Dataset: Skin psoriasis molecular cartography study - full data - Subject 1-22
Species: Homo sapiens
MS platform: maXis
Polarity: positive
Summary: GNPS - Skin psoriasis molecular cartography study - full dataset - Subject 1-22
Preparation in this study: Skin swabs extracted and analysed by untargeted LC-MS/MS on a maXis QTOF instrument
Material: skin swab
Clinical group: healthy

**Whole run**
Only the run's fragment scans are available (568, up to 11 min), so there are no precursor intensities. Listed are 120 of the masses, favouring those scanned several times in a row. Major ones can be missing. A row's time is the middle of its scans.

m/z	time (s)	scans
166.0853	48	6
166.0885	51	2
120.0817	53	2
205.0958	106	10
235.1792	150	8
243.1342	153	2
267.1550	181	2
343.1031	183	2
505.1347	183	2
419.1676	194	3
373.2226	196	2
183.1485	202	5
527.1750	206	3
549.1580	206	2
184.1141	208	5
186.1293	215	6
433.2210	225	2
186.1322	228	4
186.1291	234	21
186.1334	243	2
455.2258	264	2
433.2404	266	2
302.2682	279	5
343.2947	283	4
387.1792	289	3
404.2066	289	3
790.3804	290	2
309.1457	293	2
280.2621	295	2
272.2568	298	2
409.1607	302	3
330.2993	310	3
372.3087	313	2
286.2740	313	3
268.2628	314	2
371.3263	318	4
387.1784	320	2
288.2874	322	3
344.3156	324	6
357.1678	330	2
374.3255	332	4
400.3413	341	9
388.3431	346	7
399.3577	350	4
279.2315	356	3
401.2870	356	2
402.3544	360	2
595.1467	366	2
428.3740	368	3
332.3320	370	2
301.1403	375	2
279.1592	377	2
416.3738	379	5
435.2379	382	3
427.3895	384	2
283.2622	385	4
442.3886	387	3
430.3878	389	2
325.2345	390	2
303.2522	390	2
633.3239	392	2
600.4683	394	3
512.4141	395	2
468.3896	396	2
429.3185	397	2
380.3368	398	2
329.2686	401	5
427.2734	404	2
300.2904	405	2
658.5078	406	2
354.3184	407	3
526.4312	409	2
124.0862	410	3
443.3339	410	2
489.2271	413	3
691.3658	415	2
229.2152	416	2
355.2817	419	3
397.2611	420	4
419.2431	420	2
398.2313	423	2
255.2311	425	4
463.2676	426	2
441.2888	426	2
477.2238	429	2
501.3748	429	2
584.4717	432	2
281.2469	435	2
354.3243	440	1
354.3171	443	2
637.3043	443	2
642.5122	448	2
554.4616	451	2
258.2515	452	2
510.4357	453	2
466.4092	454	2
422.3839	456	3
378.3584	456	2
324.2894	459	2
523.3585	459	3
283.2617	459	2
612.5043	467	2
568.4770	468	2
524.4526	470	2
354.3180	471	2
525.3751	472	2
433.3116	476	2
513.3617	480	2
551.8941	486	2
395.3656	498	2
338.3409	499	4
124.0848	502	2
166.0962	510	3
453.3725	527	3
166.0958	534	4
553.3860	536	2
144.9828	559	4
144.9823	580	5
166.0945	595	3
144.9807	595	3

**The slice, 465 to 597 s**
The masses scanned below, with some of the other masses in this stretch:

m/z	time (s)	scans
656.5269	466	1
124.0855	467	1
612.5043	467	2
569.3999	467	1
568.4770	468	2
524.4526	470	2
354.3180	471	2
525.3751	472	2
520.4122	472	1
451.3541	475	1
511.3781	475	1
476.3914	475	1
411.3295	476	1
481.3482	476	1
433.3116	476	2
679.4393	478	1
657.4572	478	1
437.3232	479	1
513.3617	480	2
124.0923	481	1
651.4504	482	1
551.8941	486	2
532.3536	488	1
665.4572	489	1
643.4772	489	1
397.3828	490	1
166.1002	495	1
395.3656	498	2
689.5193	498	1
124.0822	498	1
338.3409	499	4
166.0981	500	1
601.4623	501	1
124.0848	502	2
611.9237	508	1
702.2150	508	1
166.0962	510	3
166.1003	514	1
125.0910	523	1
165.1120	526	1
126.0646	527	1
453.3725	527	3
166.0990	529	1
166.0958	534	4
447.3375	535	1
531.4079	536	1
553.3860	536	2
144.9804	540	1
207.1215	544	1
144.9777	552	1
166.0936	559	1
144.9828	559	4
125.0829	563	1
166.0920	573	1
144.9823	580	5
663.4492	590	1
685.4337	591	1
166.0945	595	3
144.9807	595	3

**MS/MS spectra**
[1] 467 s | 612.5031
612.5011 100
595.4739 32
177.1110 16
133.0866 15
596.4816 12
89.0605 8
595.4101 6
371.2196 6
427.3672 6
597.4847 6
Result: C32H70NO9+; most likely C32H66O9 as [M+NH4]+. No structure assigned.

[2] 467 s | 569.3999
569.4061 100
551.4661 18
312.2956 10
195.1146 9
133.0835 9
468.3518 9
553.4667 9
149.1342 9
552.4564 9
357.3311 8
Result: Tentative composition C30H58NaO8+. This ion alone may not settle the call.

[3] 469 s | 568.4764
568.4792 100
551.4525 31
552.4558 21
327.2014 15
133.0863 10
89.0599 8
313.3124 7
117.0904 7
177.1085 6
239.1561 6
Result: [M+NH4]+ of C30H62O8; a weak lead is CCCCCCCCCCCCCCCCOCCOCCOCCOCCOCCOCCOCCO or something close to it. A better scan would help confirm this. (p = 0.60).
Peak formulas, by exact mass: 117.0904 C6H13O2+; 327.2014 C14H31O8+; 551.4525 C30H63O8+ loss of NH3; 568.4792 C30H66NO8+ precursor

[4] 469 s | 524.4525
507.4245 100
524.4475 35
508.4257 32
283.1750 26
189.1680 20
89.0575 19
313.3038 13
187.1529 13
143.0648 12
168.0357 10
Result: Tentative composition C28H62NO7+. (p = 0.58).
Structure candidates for C28H58O7 [M+NH4]+, most likely first: CCCCCCCCCCCCCCCCOCCOCCOCCOCCOCCOCCO: 0.21; none of these: 0.79
Peak formulas, by exact mass: 283.1750 C12H27O7+; 507.4245 C28H59O7+ loss of NH3; 524.4475 C28H62NO7+ precursor

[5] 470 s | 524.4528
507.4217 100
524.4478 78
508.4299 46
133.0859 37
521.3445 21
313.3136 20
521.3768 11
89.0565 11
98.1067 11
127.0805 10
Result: Tentative composition C28H62NO7+.

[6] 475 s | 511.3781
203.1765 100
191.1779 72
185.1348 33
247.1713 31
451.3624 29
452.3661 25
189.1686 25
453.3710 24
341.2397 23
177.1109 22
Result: Ion formula C33H51O4+; adduct and structure open. A better scan would help confirm this. Much of the strong signal is not assigned to this ion.

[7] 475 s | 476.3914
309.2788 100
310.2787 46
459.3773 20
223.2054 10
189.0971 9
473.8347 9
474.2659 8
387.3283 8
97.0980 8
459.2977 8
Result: Tentative composition C26H54NO6+. A better scan would help confirm this. Much of the strong signal is not assigned to this ion.

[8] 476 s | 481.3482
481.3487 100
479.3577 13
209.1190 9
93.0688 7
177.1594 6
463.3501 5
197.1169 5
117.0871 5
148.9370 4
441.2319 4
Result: Ion formula C26H50NaO6+; adduct and structure open. This ion alone may not settle the call.

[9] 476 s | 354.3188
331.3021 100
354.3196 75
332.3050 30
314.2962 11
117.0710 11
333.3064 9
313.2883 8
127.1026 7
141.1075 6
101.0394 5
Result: By mass alone: 117.0710 C9H9+, 101.0394 C8H5+. Formula: undetermined. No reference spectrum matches.

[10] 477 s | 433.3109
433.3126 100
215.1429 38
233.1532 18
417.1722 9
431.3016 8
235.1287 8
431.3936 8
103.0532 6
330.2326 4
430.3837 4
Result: Tentative composition C30H41O2+. (p = 0.51).
Peak formulas, by exact mass: 103.0532 C8H7+; 215.1429 C15H19O+; 233.1532 C15H21O2+; 330.2326 C25H30+•; 433.3126 C30H41O2+ precursor

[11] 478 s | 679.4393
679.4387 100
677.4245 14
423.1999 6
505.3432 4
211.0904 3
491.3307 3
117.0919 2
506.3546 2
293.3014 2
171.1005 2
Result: Ion formula C36H64NaO10+; adduct and structure open. A better scan would help confirm this.

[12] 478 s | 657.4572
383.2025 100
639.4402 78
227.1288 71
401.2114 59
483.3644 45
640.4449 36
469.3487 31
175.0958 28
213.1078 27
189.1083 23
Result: Ion formula C36H65O10+; adduct and structure open. A better scan would help confirm this. Much of the strong signal is not assigned to this ion.

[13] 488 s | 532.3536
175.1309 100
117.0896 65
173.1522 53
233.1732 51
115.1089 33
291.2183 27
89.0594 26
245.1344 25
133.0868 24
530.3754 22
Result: By mass alone: 89.0594 C4H9O2+. Formula: undetermined. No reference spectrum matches.

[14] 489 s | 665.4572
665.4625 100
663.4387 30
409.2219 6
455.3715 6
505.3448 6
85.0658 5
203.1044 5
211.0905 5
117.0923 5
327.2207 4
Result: Ion formula C36H66NaO9+; adduct and structure open. This ion alone may not settle the call.

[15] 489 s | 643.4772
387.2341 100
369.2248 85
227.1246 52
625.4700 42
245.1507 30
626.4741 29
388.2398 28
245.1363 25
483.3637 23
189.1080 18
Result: Tentative composition C36H67O9+. A better scan would help confirm this.

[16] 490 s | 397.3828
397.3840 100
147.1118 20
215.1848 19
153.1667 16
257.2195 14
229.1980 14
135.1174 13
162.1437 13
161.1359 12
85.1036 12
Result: Tentative composition C29H49+. A better scan would help confirm this. Much of the strong signal is not assigned to this ion.

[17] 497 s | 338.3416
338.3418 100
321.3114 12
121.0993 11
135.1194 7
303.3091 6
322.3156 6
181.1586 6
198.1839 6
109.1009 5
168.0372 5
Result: Ion formula C22H44NO+; adduct and structure open. A better scan would help confirm this.

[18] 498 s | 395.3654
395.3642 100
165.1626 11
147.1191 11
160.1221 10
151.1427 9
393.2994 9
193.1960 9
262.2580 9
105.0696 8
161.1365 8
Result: Ion formula C29H47+; adduct and structure open. A better scan would help confirm this.

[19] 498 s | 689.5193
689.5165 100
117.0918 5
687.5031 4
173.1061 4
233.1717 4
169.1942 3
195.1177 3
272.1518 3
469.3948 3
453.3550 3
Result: Tentative composition C36H74NaO10+. This ion alone may not settle the call.

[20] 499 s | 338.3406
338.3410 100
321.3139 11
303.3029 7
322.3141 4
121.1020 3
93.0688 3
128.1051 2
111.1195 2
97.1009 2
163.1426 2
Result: Likely the lipid FA 22:1 amide (C22H43NO, [M+H]+). (p = 0.75).
Peak formulas, by exact mass: 93.0688 C7H9+; 97.1009 C7H13+; 121.1020 C9H13+; 303.3029 C22H39+ loss of H2O + NH3; 321.3139 C22H41O+ loss of NH3; 338.3410 C22H44NO+ precursor

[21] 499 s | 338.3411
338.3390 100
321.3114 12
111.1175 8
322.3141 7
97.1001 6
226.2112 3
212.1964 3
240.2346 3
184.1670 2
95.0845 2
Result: Ion formula C22H44NO+; adduct and structure open.

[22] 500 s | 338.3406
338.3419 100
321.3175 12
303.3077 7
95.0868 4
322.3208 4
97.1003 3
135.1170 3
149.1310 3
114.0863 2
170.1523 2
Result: Ion formula C22H44NO+; adduct and structure open. A better scan would help confirm this.

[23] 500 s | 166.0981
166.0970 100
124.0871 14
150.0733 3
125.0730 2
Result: C8H12N3O+; most likely C8H11N3O as [M+H]+. No structure assigned. A better scan would help confirm this. (p = 0.74).
Peak formulas, by exact mass: 124.0871 C6H10N3+ loss of C2H2O; 166.0970 C8H12N3O+ precursor

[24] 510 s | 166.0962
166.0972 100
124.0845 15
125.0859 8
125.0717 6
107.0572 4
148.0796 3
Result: Losses from the precursor: C2H2O to 124.0845. Formula: undetermined. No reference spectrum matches.

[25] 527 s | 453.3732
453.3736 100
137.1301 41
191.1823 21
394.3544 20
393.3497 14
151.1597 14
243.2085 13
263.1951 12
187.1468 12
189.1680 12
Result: Tentative composition C31H49O2+. Much of the strong signal is not assigned to this ion.

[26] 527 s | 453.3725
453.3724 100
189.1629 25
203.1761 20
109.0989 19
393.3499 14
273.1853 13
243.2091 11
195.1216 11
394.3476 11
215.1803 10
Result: Ion formula C31H49O2+; adduct and structure open.

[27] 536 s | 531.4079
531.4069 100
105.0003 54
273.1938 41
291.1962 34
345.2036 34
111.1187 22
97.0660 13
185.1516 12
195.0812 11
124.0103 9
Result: Likely CCCCCCCCCCCCOC(=O)CCSCCC(=O)OCCCCCCC(O)CCCCC or a close isomer (C30H58O5S, [M+H]+).

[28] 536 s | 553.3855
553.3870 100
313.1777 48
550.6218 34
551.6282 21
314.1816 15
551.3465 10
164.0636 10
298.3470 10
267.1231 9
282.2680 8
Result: Comes out with scan 27, and together they fit one molecule, C30H58O5S, as [M+H]+ there and [M+Na]+ here. From this scan alone: Tentative composition C33H54NaO5+. A better scan would help confirm this.

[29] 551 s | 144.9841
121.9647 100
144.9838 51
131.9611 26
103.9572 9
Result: Likely chromium adduct ion: CrC2H7NO3+. (p = 0.86)

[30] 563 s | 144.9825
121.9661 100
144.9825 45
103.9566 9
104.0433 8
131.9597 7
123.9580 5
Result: Likely inorganic or metal-containing ion. (p = 0.80)

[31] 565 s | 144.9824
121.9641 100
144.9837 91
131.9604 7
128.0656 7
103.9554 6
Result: Tentative composition C5H2N2NaS+.

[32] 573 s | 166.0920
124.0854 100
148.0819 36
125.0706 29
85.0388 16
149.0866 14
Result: Losses from the precursor: H2O to 148.0819. Formula: undetermined. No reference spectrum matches.

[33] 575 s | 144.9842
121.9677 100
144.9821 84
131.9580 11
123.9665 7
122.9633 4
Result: Tentative composition C5H2N2NaS+. This spectrum alone may not be enough to confirm it. Much of the strong signal is not assigned to this ion.

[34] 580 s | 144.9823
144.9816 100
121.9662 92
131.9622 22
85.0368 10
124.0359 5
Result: Tentative composition C5H2N2NaS+. A better scan would help confirm this. Much of the strong signal is not assigned to this ion.

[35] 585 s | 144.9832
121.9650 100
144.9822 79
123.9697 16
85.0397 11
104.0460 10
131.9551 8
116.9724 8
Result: Tentative composition C5H2N2NaS+. A better scan would help confirm this. Much of the strong signal is not assigned to this ion.

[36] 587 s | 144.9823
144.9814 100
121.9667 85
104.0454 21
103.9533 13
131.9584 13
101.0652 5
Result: Likely inorganic or metal-containing ion. (p = 0.80)

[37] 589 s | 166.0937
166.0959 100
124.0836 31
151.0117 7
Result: Tentative composition C6H13N3NaO+. A better scan would help confirm this. (p = 0.54).
Peak formulas, by exact mass: 124.0836 C4H11N3Na+ loss of C2H2O; 166.0959 C6H13N3NaO+ precursor

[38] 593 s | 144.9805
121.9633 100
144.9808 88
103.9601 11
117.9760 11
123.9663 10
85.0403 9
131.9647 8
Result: Likely inorganic or metal-containing ion. (p = 0.80)

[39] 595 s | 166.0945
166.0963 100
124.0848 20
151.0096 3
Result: Tentative composition C6H13N3NaO+. A better scan would help confirm this. (p = 0.63).
Peak formulas, by exact mass: 124.0848 C4H11N3Na+ loss of C2H2O; 166.0963 C6H13N3NaO+ precursor

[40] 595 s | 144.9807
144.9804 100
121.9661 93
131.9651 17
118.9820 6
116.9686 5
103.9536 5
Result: Tentative composition C2H7ClO3P+. A better scan would help confirm this. Much of the strong signal is not assigned to this ion.

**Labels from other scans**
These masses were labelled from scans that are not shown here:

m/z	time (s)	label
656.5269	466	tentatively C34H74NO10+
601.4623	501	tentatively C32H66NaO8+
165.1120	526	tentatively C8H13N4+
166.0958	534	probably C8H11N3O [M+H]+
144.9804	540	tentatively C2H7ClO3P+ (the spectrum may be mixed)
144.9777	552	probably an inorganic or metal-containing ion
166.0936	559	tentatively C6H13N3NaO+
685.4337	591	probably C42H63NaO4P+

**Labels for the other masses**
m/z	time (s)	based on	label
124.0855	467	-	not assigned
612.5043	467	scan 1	probably C32H66O9 [M+NH4]+
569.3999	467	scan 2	tentatively C30H58NaO8+
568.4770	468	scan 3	tentatively CCCCCCCCCCCCCCCCOCCOCCOCCOCCOCCOCCOCCO or an isomer, C30H62O8 [M+NH4]+, usually a lab contaminant
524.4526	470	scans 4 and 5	tentatively C28H62NO7+
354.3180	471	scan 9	not assigned
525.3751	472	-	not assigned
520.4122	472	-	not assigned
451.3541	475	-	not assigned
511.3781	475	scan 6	probably C33H51O4+ (the spectrum may be mixed)
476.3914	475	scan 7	tentatively C26H54NO6+ (the spectrum may be mixed)
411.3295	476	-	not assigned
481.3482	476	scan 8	probably C26H50NaO6+
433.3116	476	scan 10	tentatively C30H41O2+
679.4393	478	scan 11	probably C36H64NaO10+
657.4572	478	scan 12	probably C36H65O10+ (the spectrum may be mixed)
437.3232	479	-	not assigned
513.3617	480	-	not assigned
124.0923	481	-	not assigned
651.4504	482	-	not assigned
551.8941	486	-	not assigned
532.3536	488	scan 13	not assigned
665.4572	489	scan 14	probably C36H66NaO9+
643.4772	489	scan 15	tentatively C36H67O9+
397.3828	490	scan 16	tentatively C29H49+ (the spectrum may be mixed)
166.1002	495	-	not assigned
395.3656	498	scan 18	probably C29H47+
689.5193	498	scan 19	tentatively C36H74NaO10+
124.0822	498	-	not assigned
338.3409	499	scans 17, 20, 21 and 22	likely FA 22:1 amide, C22H43NO [M+H]+, usually a lab contaminant
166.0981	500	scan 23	probably C8H11N3O [M+H]+
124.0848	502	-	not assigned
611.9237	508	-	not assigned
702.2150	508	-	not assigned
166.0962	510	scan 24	not assigned
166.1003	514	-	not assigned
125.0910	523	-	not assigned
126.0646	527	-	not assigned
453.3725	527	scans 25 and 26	tentatively C31H49O2+ (the spectrum may be mixed)
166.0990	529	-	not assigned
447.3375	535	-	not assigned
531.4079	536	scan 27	likely CCCCCCCCCCCCOC(=O)CCSCCC(=O)OCCCCCCC(O)CCCCC or an isomer, C30H58O5S [M+H]+, usually a lab contaminant
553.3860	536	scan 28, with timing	tentatively C33H54NaO5+, though it may just be [M+Na]+ of the molecule that gives 531.4079 (likely CCCCCCCCCCCCOC(=O)CCSCCC(=O)OCCCCCCC(O)CCCCC or an isomer), usually a lab contaminant
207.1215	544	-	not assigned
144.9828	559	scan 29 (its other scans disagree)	probably a chromium adduct ion
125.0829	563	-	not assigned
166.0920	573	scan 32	not assigned
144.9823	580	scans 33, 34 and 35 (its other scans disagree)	tentatively C5H2N2NaS+ (the spectrum may be mixed)
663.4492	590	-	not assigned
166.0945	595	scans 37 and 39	tentatively C6H13N3NaO+
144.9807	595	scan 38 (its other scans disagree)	probably an inorganic or metal-containing ion